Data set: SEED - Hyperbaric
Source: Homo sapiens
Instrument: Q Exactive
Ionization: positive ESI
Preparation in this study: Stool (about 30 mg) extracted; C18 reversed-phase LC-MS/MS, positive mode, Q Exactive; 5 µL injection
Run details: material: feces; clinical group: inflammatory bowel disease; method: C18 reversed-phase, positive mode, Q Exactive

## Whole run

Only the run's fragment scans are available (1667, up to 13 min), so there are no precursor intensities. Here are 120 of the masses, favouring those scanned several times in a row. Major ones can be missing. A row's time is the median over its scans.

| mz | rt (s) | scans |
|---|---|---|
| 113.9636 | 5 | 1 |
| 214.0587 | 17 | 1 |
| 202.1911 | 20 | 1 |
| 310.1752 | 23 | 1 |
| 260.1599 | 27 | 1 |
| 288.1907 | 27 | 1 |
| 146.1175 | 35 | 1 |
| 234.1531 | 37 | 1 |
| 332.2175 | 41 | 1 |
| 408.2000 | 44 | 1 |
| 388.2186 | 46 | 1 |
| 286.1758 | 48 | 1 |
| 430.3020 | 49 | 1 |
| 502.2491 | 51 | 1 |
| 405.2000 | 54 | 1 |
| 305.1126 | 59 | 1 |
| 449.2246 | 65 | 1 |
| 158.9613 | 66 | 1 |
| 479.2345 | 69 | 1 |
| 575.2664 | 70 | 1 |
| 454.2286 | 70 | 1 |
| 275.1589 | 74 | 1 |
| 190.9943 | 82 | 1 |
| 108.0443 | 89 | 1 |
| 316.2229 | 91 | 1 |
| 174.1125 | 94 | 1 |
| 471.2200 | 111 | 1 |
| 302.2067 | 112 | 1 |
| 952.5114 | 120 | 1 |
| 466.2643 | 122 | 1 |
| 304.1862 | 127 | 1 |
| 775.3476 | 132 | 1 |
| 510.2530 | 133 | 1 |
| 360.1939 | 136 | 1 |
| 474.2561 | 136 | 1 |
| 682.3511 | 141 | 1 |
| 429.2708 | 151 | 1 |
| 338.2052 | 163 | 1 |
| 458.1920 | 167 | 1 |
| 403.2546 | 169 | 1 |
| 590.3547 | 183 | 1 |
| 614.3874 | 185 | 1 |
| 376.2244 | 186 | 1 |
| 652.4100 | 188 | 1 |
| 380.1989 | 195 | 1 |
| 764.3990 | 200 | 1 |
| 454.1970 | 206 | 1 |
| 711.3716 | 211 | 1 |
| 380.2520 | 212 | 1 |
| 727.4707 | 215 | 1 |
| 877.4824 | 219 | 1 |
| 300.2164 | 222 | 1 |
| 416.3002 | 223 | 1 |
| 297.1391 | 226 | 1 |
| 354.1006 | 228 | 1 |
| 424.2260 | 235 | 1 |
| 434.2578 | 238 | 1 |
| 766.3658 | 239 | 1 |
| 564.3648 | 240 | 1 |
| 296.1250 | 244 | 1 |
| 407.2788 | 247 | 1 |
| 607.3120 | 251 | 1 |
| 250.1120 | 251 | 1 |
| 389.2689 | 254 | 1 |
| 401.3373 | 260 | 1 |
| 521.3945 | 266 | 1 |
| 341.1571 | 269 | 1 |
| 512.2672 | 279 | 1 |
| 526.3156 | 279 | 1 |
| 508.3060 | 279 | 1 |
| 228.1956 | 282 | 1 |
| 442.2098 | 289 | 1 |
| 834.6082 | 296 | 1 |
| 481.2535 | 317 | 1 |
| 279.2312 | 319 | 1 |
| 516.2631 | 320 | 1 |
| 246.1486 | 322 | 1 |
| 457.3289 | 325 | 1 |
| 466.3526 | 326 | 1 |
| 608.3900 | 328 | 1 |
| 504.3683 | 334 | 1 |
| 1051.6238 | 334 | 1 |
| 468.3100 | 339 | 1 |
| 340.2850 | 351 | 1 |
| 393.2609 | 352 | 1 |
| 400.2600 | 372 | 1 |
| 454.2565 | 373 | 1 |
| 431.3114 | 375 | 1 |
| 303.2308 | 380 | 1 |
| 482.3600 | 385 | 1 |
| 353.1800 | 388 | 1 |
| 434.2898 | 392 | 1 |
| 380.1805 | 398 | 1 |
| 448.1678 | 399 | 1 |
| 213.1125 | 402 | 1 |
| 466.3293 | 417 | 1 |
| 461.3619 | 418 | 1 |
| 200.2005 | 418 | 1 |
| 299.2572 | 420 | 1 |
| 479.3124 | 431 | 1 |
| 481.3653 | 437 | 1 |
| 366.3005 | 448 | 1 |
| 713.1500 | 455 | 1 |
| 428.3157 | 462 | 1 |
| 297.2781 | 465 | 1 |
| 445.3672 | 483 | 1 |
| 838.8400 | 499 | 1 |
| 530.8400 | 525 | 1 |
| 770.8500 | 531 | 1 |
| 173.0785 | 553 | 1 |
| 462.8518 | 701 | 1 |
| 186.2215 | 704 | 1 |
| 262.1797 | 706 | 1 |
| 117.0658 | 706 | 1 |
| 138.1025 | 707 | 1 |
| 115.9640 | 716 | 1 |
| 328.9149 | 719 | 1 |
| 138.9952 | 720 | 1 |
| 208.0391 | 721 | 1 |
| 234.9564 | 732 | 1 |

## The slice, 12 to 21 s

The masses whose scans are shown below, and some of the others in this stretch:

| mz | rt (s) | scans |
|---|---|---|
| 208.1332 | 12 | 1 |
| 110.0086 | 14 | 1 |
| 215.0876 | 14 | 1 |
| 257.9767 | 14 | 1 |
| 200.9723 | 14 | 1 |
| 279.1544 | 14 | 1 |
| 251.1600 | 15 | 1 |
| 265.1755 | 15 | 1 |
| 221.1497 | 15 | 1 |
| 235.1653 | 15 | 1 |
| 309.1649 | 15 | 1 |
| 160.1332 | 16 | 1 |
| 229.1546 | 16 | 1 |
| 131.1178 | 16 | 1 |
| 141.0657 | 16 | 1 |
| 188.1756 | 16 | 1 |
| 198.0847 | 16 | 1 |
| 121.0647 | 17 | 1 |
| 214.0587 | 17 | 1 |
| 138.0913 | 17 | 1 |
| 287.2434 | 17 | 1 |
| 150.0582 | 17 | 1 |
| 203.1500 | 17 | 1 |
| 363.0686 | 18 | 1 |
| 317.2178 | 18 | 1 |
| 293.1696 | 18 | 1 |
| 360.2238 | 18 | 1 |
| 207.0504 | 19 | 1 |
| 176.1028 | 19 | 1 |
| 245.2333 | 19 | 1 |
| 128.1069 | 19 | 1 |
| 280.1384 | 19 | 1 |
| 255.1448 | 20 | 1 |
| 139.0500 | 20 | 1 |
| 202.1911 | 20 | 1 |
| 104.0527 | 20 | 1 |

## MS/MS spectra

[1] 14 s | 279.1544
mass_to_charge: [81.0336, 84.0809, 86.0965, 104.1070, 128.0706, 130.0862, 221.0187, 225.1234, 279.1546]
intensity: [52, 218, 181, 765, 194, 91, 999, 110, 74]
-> Likely formula C11H22N2O6 ([M+H]+, ion C11H23N2O6+). This scan alone may not settle the call. (p = 0.86).
Possible structures for C11H22N2O6 [M+H]+ (probability):
NCCCCCNC(=O)C1OC(O)C(O)C(O)C1O (in silico), p=0.10
NCCCCCNC1OC(C(=O)O)C(O)C(O)C1O (in silico), p=0.07
other, p=0.83
Peak formulas, by exact mass:
m/z 279.1546 C11H23N2O6+ (precursor)
m/z 225.1234 C11H17N2O3+ (3 H2O lost)
m/z 130.0862 C6H12NO2+ (C5H11NO4 lost)
m/z 128.0706 C6H10NO2+ (C5H13NO4 lost)
m/z 104.1070 C5H14NO+ (C6H9NO5 lost)
m/z 86.0965 C5H12N+ (C6H11NO6 lost)
m/z 84.0809 C5H10N+ (C6H13NO6 lost)
m/z 81.0336 C5H5O+

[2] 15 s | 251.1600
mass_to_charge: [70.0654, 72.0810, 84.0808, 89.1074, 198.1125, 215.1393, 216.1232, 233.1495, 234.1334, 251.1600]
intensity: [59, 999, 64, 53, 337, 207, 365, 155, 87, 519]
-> Likely formula C10H22N2O5 ([M+H]+, ion C10H23N2O5+). (p = 1.00). Likely class: Organooxygen compounds.
Possible structures for C10H22N2O5 [M+H]+ (probability):
NCCCCNCC(=O)C(O)C(O)C(O)CO (in silico), p=0.05
NCCCCNC1C(O)OC(CO)C(O)C1O (in silico), p=0.04
NCCCCNCC1(O)OC(CO)C(O)C1O (in silico), p=0.04
NCCCCNC(C=O)C(O)C(O)C(O)CO (in silico), p=0.03
other, p=0.84
Peak formulas, by exact mass:
m/z 251.1600 C10H23N2O5+ (precursor)
m/z 234.1334 C10H20NO5+ (NH3 lost)
m/z 233.1495 C10H21N2O4+ (H2O lost)
m/z 216.1232 C10H18NO4+ (H2O + NH3 lost)
m/z 215.1393 C10H19N2O3+ (2 H2O lost)
m/z 198.1125 C10H16NO3+ (2 H2O + NH3 lost)
m/z 89.1074 C4H13N2+ (C6H10O5 lost)
m/z 84.0808 C5H10N+ (C5H13NO5 lost)
m/z 72.0810 C4H10N+ (C6H13NO5 lost)
m/z 70.0654 C4H8N+ (C6H15NO5 lost)

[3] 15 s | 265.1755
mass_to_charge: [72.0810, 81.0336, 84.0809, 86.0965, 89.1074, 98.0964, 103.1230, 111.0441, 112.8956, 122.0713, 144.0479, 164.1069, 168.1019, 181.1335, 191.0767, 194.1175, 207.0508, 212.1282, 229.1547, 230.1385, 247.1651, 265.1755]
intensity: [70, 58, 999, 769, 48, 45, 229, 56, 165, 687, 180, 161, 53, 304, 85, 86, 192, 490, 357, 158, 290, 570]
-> Likely formula C11H24N2O5 ([M+H]+, ion C11H25N2O5+). (p = 0.97). Likely class: Organooxygen compounds.
Possible structures for C11H24N2O5 [M+H]+ (probability):
NCCCCCNCC(=O)C(O)C(O)C(O)CO (in silico), p=0.13
NCCCCCNC(C=O)C(O)C(O)C(O)CO (in silico), p=0.03
other, p=0.84
Peak formulas, by exact mass:
m/z 265.1755 C11H25N2O5+ (precursor)
m/z 247.1651 C11H23N2O4+ (H2O lost)
m/z 230.1385 C11H20NO4+ (H2O + NH3 lost)
m/z 229.1547 C11H21N2O3+ (2 H2O lost)
m/z 212.1282 C11H18NO3+ (2 H2O + NH3 lost)
m/z 194.1175 C11H16NO2+
m/z 181.1335 C10H17N2O+
m/z 168.1019 C9H14NO2+
m/z 164.1069 C10H14NO+
m/z 111.0441 C6H7O2+
m/z 103.1230 C5H15N2+ (C6H10O5 lost)
m/z 98.0964 C6H12N+ (C5H13NO5 lost)
m/z 89.1074 C4H13N2+ (C7H12O5 lost)
m/z 86.0965 C5H12N+ (C6H13NO5 lost)
m/z 84.0809 C5H10N+ (C6H15NO5 lost)
m/z 81.0336 C5H5O+
m/z 72.0810 C4H10N+ (C7H15NO5 lost)

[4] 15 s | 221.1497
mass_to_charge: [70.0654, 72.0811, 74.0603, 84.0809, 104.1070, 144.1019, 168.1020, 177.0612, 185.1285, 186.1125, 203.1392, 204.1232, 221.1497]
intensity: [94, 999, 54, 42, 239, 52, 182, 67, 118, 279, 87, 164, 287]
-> Likely formula C9H20N2O4 ([M+H]+, ion C9H21N2O4+). (p = 0.97). Likely class: Organooxygen compounds.
Possible structures for C9H20N2O4 [M+H]+ (probability):
NCCCCNCC(=O)C(O)C(O)CO (in silico), p=0.18
2-(4-aminobutylamino)oxane-3,4,5-triol, NCCCCNC1OCC(O)C(O)C1O, p=0.07
other, p=0.75
Peak formulas, by exact mass:
m/z 221.1497 C9H21N2O4+ (precursor)
m/z 204.1232 C9H18NO4+ (NH3 lost)
m/z 203.1392 C9H19N2O3+ (H2O lost)
m/z 186.1125 C9H16NO3+ (H2O + NH3 lost)
m/z 185.1285 C9H17N2O2+ (2 H2O lost)
m/z 168.1020 C9H14NO2+ (2 H2O + NH3 lost)
m/z 144.1019 C7H14NO2+ (C2H7NO2 lost)
m/z 104.1070 C5H14NO+ (C4H7NO3 lost)
m/z 84.0809 C5H10N+ (C4H11NO4 lost)
m/z 74.0603 C3H8NO+ (C6H13NO3 lost)
m/z 72.0811 C4H10N+ (C5H11NO4 lost)
m/z 70.0654 C4H8N+ (C5H13NO4 lost)

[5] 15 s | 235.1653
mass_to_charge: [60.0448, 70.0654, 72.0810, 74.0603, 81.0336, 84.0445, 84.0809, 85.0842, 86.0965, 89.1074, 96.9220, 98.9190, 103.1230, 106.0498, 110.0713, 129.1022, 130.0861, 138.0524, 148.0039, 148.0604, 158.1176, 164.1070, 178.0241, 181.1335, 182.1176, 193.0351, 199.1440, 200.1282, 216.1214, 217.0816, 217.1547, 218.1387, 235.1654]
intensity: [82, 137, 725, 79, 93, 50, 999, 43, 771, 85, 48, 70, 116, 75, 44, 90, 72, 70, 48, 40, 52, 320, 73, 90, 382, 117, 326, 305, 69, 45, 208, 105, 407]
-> Likely formula C10H22N2O4 ([M+H]+, ion C10H23N2O4+). (p = 0.95).
Peak formulas, by exact mass:
m/z 235.1654 C10H23N2O4+ (precursor)
m/z 218.1387 C10H20NO4+ (NH3 lost)
m/z 217.1547 C10H21N2O3+ (H2O lost)
m/z 200.1282 C10H18NO3+ (H2O + NH3 lost)
m/z 199.1440 C10H19N2O2+ (2 H2O lost)
m/z 182.1176 C10H16NO2+ (2 H2O + NH3 lost)
m/z 181.1335 C10H17N2O+ (3 H2O lost)
m/z 164.1070 C10H14NO+
m/z 158.1176 C8H16NO2+ (C2H7NO2 lost)
m/z 148.0604 C5H10NO4+ (C5H13N lost)
m/z 130.0861 C6H12NO2+ (C4H11NO2 lost)
m/z 129.1022 C6H13N2O+ (C4H10O3 lost)
m/z 106.0498 C3H8NO3+ (C7H15NO lost)
m/z 103.1230 C5H15N2+ (C5H8O4 lost)
m/z 89.1074 C4H13N2+ (C6H10O4 lost)
m/z 86.0965 C5H12N+ (C5H11NO4 lost)
m/z 84.0809 C5H10N+ (C5H13NO4 lost)
m/z 84.0445 C4H6NO+
m/z 81.0336 C5H5O+
m/z 74.0603 C3H8NO+ (C7H15NO3 lost)
m/z 72.0810 C4H10N+ (C6H13NO4 lost)
m/z 70.0654 C4H8N+ (C6H15NO4 lost)
m/z 60.0448 C2H6NO+ (C8H17NO3 lost)

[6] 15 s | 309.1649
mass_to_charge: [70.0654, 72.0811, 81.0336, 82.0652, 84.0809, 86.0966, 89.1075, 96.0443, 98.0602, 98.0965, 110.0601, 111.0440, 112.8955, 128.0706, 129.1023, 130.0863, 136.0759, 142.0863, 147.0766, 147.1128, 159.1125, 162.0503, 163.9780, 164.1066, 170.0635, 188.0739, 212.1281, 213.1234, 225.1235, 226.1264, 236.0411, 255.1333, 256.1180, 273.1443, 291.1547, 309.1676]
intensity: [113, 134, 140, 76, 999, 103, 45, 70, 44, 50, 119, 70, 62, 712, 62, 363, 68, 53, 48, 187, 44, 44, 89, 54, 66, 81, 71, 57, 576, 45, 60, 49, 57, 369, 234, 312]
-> [M+H]+ of C12H24N2O7. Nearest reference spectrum fructosyl-lysine, NC(CCCCNCC(=O)C(O)C(O)C(O)CO)C(=O)O; the fit is partial, so an isomer is as likely. Belongs to Carboxylic acids and derivatives.
Peak formulas, by exact mass:
m/z 309.1676 C12H25N2O7+ (precursor)
m/z 291.1547 C12H23N2O6+ (H2O lost)
m/z 273.1443 C12H21N2O5+ (2 H2O lost)
m/z 256.1180 C12H18NO5+ (2 H2O + NH3 lost)
m/z 255.1333 C12H19N2O4+ (3 H2O lost)
m/z 225.1235 C11H17N2O3+
m/z 212.1281 C11H18NO3+
m/z 164.1066 C10H14NO+
m/z 159.1125 C7H15N2O2+ (C5H10O5 lost)
m/z 147.1128 C6H15N2O2+ (C6H10O5 lost)
m/z 147.0766 C5H11N2O3+ (C7H14O4 lost)
m/z 130.0863 C6H12NO2+ (C6H13NO5 lost)
m/z 128.0706 C6H10NO2+ (C6H15NO5 lost)
m/z 111.0440 C6H7O2+
m/z 110.0601 C6H8NO+
m/z 98.0965 C6H12N+
m/z 98.0602 C5H8NO+
m/z 96.0443 C5H6NO+
m/z 86.0966 C5H12N+
m/z 84.0809 C5H10N+
m/z 82.0652 C5H8N+
m/z 81.0336 C5H5O+

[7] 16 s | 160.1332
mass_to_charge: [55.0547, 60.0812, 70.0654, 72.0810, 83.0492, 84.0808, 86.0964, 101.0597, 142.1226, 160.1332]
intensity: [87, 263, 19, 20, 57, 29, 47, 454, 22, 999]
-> Composition C8H18NO2+; not identified further. (p = 1.00).
Peak formulas, by exact mass:
m/z 160.1332 C8H18NO2+ (precursor)
m/z 142.1226 C8H16NO+ (H2O lost)
m/z 101.0597 C5H9O2+ (C3H9N lost)
m/z 86.0964 C5H12N+ (C3H6O2 lost)
m/z 84.0808 C5H10N+ (C3H8O2 lost)
m/z 83.0492 C5H7O+
m/z 72.0810 C4H10N+ (C4H8O2 lost)
m/z 70.0654 C4H8N+ (C4H10O2 lost)
m/z 60.0812 C3H10N+ (C5H8O2 lost)
m/z 55.0547 C4H7+ (C4H11NO2 lost)

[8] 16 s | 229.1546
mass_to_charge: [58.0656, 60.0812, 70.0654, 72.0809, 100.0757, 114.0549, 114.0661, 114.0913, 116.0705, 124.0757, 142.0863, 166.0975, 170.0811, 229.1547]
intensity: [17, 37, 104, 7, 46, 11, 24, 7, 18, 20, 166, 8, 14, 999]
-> Composition C11H21N2O3+; not identified further. (p = 0.99). Likely class: Carboxylic acids and derivatives.
Peak formulas, by exact mass:
m/z 229.1547 C11H21N2O3+ (precursor)
m/z 170.0811 C8H12NO3+ (C3H9N lost)
m/z 142.0863 C7H12NO2+ (C4H9NO lost)
m/z 124.0757 C7H10NO+ (C4H11NO2 lost)
m/z 116.0705 C5H10NO2+ (C6H11NO lost)
m/z 114.0913 C6H12NO+ (C5H9NO2 lost)
m/z 114.0549 C5H8NO2+ (C6H13NO lost)
m/z 100.0757 C5H10NO+ (C6H11NO2 lost)
m/z 72.0809 C4H10N+ (C7H11NO3 lost)
m/z 70.0654 C4H8N+ (C7H13NO3 lost)
m/z 60.0812 C3H10N+ (C8H11NO3 lost)
m/z 58.0656 C3H8N+ (C8H13NO3 lost)

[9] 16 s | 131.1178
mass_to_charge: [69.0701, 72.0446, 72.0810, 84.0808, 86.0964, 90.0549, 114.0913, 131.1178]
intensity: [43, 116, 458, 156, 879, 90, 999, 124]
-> [M+H]+ of N-acetylputrescine (C6H14N2O); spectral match. CC(=O)NCCCCN. (Organic acids and derivatives > Carboximidic acids and derivatives).
Peak formulas, by exact mass:
m/z 131.1178 C6H15N2O+ (precursor)
m/z 114.0913 C6H12NO+ (NH3 lost)
m/z 86.0964 C5H12N+ (CH3NO lost)
m/z 84.0808 C5H10N+ (CH5NO lost)
m/z 72.0810 C4H10N+ from *CCCCN
m/z 72.0446 C3H6NO+ (C3H9N lost)

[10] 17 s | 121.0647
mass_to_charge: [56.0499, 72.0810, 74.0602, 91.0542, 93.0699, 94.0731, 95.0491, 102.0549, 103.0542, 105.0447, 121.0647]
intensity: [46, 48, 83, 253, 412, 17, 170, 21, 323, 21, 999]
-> Composition C8H9O+; not identified further. (p = 1.00).
Peak formulas, by exact mass:
m/z 121.0647 C8H9O+ (precursor)
m/z 103.0542 C8H7+ (H2O lost)
m/z 95.0491 C6H7O+ (C2H2 lost)
m/z 93.0699 C7H9+ (CO lost)
m/z 91.0542 C7H7+ (CH2O lost)

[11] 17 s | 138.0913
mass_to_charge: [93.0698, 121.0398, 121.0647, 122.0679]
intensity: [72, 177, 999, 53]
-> Composition C8H12NO+; not identified further. (p = 1.00). Likely class: Benzene and substituted derivatives.
Peak formulas, by exact mass:
m/z 121.0647 C8H9O+ (NH3 lost)
m/z 93.0698 C7H9+ (CH3NO lost)

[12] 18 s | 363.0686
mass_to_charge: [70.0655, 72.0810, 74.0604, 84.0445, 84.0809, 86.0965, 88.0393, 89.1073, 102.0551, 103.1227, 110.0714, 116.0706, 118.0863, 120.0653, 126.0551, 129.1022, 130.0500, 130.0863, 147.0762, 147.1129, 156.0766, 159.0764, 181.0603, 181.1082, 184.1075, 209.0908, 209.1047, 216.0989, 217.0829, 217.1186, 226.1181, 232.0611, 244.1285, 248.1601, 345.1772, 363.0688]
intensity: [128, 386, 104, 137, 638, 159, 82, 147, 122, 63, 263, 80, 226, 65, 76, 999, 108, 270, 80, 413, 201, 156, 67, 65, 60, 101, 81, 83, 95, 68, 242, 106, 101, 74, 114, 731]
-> Small ions: 159.0764 C6H11N2O3+, 156.0766 C6H10N3O2+, 147.1129 C6H15N2O2+, 147.0762 C5H11N2O3+, 130.0863 C6H12NO2+, 130.0500 C5H8NO3+, 129.1022 C6H13N2O+, 126.0551 C6H8NO2+, 120.0653 C4H10NO3+, 118.0863 C5H12NO2+, 116.0706 C5H10NO2+, 110.0714 C5H8N3+, 103.1227 C5H15N2+, 102.0551 C4H8NO2+, 89.1073 C4H13N2+, 88.0393 C3H6NO2+, 86.0965 C5H12N+, 84.0809 C5H10N+, 84.0445 C4H6NO+, 74.0604 C3H8NO+, 72.0810 C4H10N+, 70.0655 C4H8N+. Often a marker: 110.0714 (histidine immonium), 86.0965 (leucine or isoleucine immonium), 84.0809 (lysine or pipecolate immonium); isomers are possible. Formula candidates: C9H17N4NaO8P+ 0.13. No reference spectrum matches.

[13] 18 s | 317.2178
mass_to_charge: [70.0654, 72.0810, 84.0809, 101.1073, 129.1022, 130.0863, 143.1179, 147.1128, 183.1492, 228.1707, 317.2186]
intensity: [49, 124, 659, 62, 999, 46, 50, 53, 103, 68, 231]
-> Likely formula C14H28N4O4 ([M+H]+, ion C14H29N4O4+). (p = 0.98).
Possible structures for C14H28N4O4 [M+H]+ (probability):
Lys-Val-Ala, CC(NC(=O)C(NC(=O)C(N)CCCCN)C(C)C)C(=O)O, p=0.46
other, p=0.54
Peak formulas, by exact mass:
m/z 317.2186 C14H29N4O4+ (precursor)
m/z 228.1707 C11H22N3O2+ (C3H7NO2 lost)
m/z 183.1492 C10H19N2O+ (C4H10N2O3 lost)
m/z 147.1128 C6H15N2O2+ (C8H14N2O2 lost)
m/z 143.1179 C7H15N2O+ (C7H14N2O3 lost)
m/z 130.0863 C6H12NO2+ (C8H17N3O2 lost)
m/z 129.1022 C6H13N2O+ (C8H16N2O3 lost)
m/z 101.1073 C5H13N2+
m/z 84.0809 C5H10N+
m/z 72.0810 C4H10N+
m/z 70.0654 C4H8N+

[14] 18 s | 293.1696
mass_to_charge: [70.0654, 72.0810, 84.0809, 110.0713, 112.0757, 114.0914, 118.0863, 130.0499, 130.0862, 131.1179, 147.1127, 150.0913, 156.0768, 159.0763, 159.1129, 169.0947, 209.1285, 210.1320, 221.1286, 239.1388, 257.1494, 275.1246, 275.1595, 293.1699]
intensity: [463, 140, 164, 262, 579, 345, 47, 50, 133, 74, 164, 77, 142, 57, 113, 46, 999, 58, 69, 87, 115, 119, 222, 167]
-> Likely formula C12H24N2O6 ([M+H]+, ion C12H25N2O6+). (p = 0.95). Likely class: Organooxygen compounds.
Possible structures for C12H24N2O6 [M+H]+ (probability):
CC(=O)NCCCCNCC(=O)C(O)C(O)C(O)CO (in silico), p=0.16
other, p=0.84
Peak formulas, by exact mass:
m/z 293.1699 C12H25N2O6+ (precursor)
m/z 275.1595 C12H23N2O5+ (H2O lost)
m/z 257.1494 C12H21N2O4+ (2 H2O lost)
m/z 239.1388 C12H19N2O3+ (3 H2O lost)
m/z 221.1286 C12H17N2O2+
m/z 209.1285 C11H17N2O2+
m/z 159.1129 C7H15N2O2+ (C5H10O4 lost)
m/z 159.0763 C6H11N2O3+ (C6H14O3 lost)
m/z 150.0913 C9H12NO+
m/z 147.1127 C6H15N2O2+ (C6H10O4 lost)
m/z 131.1179 C6H15N2O+ (C6H10O5 lost)
m/z 130.0862 C6H12NO2+ (C6H13NO4 lost)
m/z 130.0499 C5H8NO3+ (C7H17NO3 lost)
m/z 118.0863 C5H12NO2+ (C7H13NO4 lost)
m/z 114.0914 C6H12NO+ (C6H13NO5 lost)
m/z 112.0757 C6H10NO+ (C6H15NO5 lost)
m/z 84.0809 C5H10N+
m/z 72.0810 C4H10N+
m/z 70.0654 C4H8N+

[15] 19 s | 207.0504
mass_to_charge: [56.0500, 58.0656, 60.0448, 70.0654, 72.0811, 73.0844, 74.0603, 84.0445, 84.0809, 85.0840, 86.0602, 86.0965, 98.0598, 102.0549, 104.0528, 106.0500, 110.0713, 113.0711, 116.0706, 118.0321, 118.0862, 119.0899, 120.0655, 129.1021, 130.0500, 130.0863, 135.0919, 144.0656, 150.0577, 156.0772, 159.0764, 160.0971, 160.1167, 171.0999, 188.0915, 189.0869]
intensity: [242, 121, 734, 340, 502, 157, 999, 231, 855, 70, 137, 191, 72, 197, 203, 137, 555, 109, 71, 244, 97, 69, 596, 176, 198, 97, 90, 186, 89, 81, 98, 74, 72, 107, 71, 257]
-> Small ions: 144.0656 C6H10NO3+, 130.0500 C5H8NO3+, 110.0713 C5H8N3+, 102.0549 C4H8NO2+, 86.0602 C4H8NO+, 84.0445 C4H6NO+, 60.0448 C2H6NO+, 56.0500 C3H6N+. Often a marker: 110.0713 (histidine immonium), 84.0445 (glutamate or glutamine fragment); isomers are possible. Formula: undetermined. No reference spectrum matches.

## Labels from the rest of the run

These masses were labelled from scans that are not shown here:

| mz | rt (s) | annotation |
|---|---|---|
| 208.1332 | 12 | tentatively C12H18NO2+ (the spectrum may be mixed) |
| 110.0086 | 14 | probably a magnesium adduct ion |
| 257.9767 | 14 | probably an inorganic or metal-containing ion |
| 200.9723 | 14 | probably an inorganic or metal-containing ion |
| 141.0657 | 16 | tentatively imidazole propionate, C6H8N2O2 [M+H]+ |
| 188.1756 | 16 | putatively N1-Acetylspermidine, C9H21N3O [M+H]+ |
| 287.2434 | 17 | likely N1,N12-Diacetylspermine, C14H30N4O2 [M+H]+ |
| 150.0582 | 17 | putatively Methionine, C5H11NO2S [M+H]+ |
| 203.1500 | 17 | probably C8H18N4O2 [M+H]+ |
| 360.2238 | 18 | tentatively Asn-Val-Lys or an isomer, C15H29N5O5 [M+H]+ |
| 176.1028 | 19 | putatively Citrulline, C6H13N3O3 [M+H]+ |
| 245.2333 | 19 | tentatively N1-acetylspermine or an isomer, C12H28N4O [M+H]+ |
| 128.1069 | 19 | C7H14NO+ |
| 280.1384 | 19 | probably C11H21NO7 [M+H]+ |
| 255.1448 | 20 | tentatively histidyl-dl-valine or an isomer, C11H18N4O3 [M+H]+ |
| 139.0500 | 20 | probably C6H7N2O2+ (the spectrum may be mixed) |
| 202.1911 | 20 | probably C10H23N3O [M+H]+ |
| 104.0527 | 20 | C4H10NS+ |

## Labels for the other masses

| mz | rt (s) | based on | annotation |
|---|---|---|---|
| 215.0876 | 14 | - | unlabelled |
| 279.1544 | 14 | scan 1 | probably C11H22N2O6 [M+H]+ |
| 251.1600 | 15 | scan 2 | probably C10H22N2O5 [M+H]+ |
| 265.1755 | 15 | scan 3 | probably C11H24N2O5 [M+H]+ |
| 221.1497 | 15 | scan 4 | probably C9H20N2O4 [M+H]+ |
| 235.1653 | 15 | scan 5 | probably C10H22N2O4 [M+H]+ |
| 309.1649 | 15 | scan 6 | tentatively fructosyl-lysine or an isomer, C12H24N2O7 [M+H]+ |
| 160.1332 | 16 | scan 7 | C8H18NO2+ |
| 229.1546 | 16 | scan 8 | C11H21N2O3+ |
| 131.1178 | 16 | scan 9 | putatively N-acetylputrescine, C6H14N2O [M+H]+ |
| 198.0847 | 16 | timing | probably [M+Na]+ of the molecule that gives 176.1028 (putatively Citrulline) |
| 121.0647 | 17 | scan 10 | C8H9O+ |
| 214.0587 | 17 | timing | probably [M+K]+ of the molecule that gives 176.1028 (putatively Citrulline) |
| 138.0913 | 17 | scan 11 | C8H12NO+ |
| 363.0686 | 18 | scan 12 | unlabelled |
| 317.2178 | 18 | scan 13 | probably C14H28N4O4 [M+H]+ |
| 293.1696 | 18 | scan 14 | probably C12H24N2O6 [M+H]+ |
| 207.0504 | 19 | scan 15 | unlabelled |

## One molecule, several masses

- At 19 s, 3 masses probably come from one molecule, putatively Citrulline (C6H13N3O3): 176.1028 [M+H]+, 198.0847 [M+Na]+ and 214.0587 [M+K]+.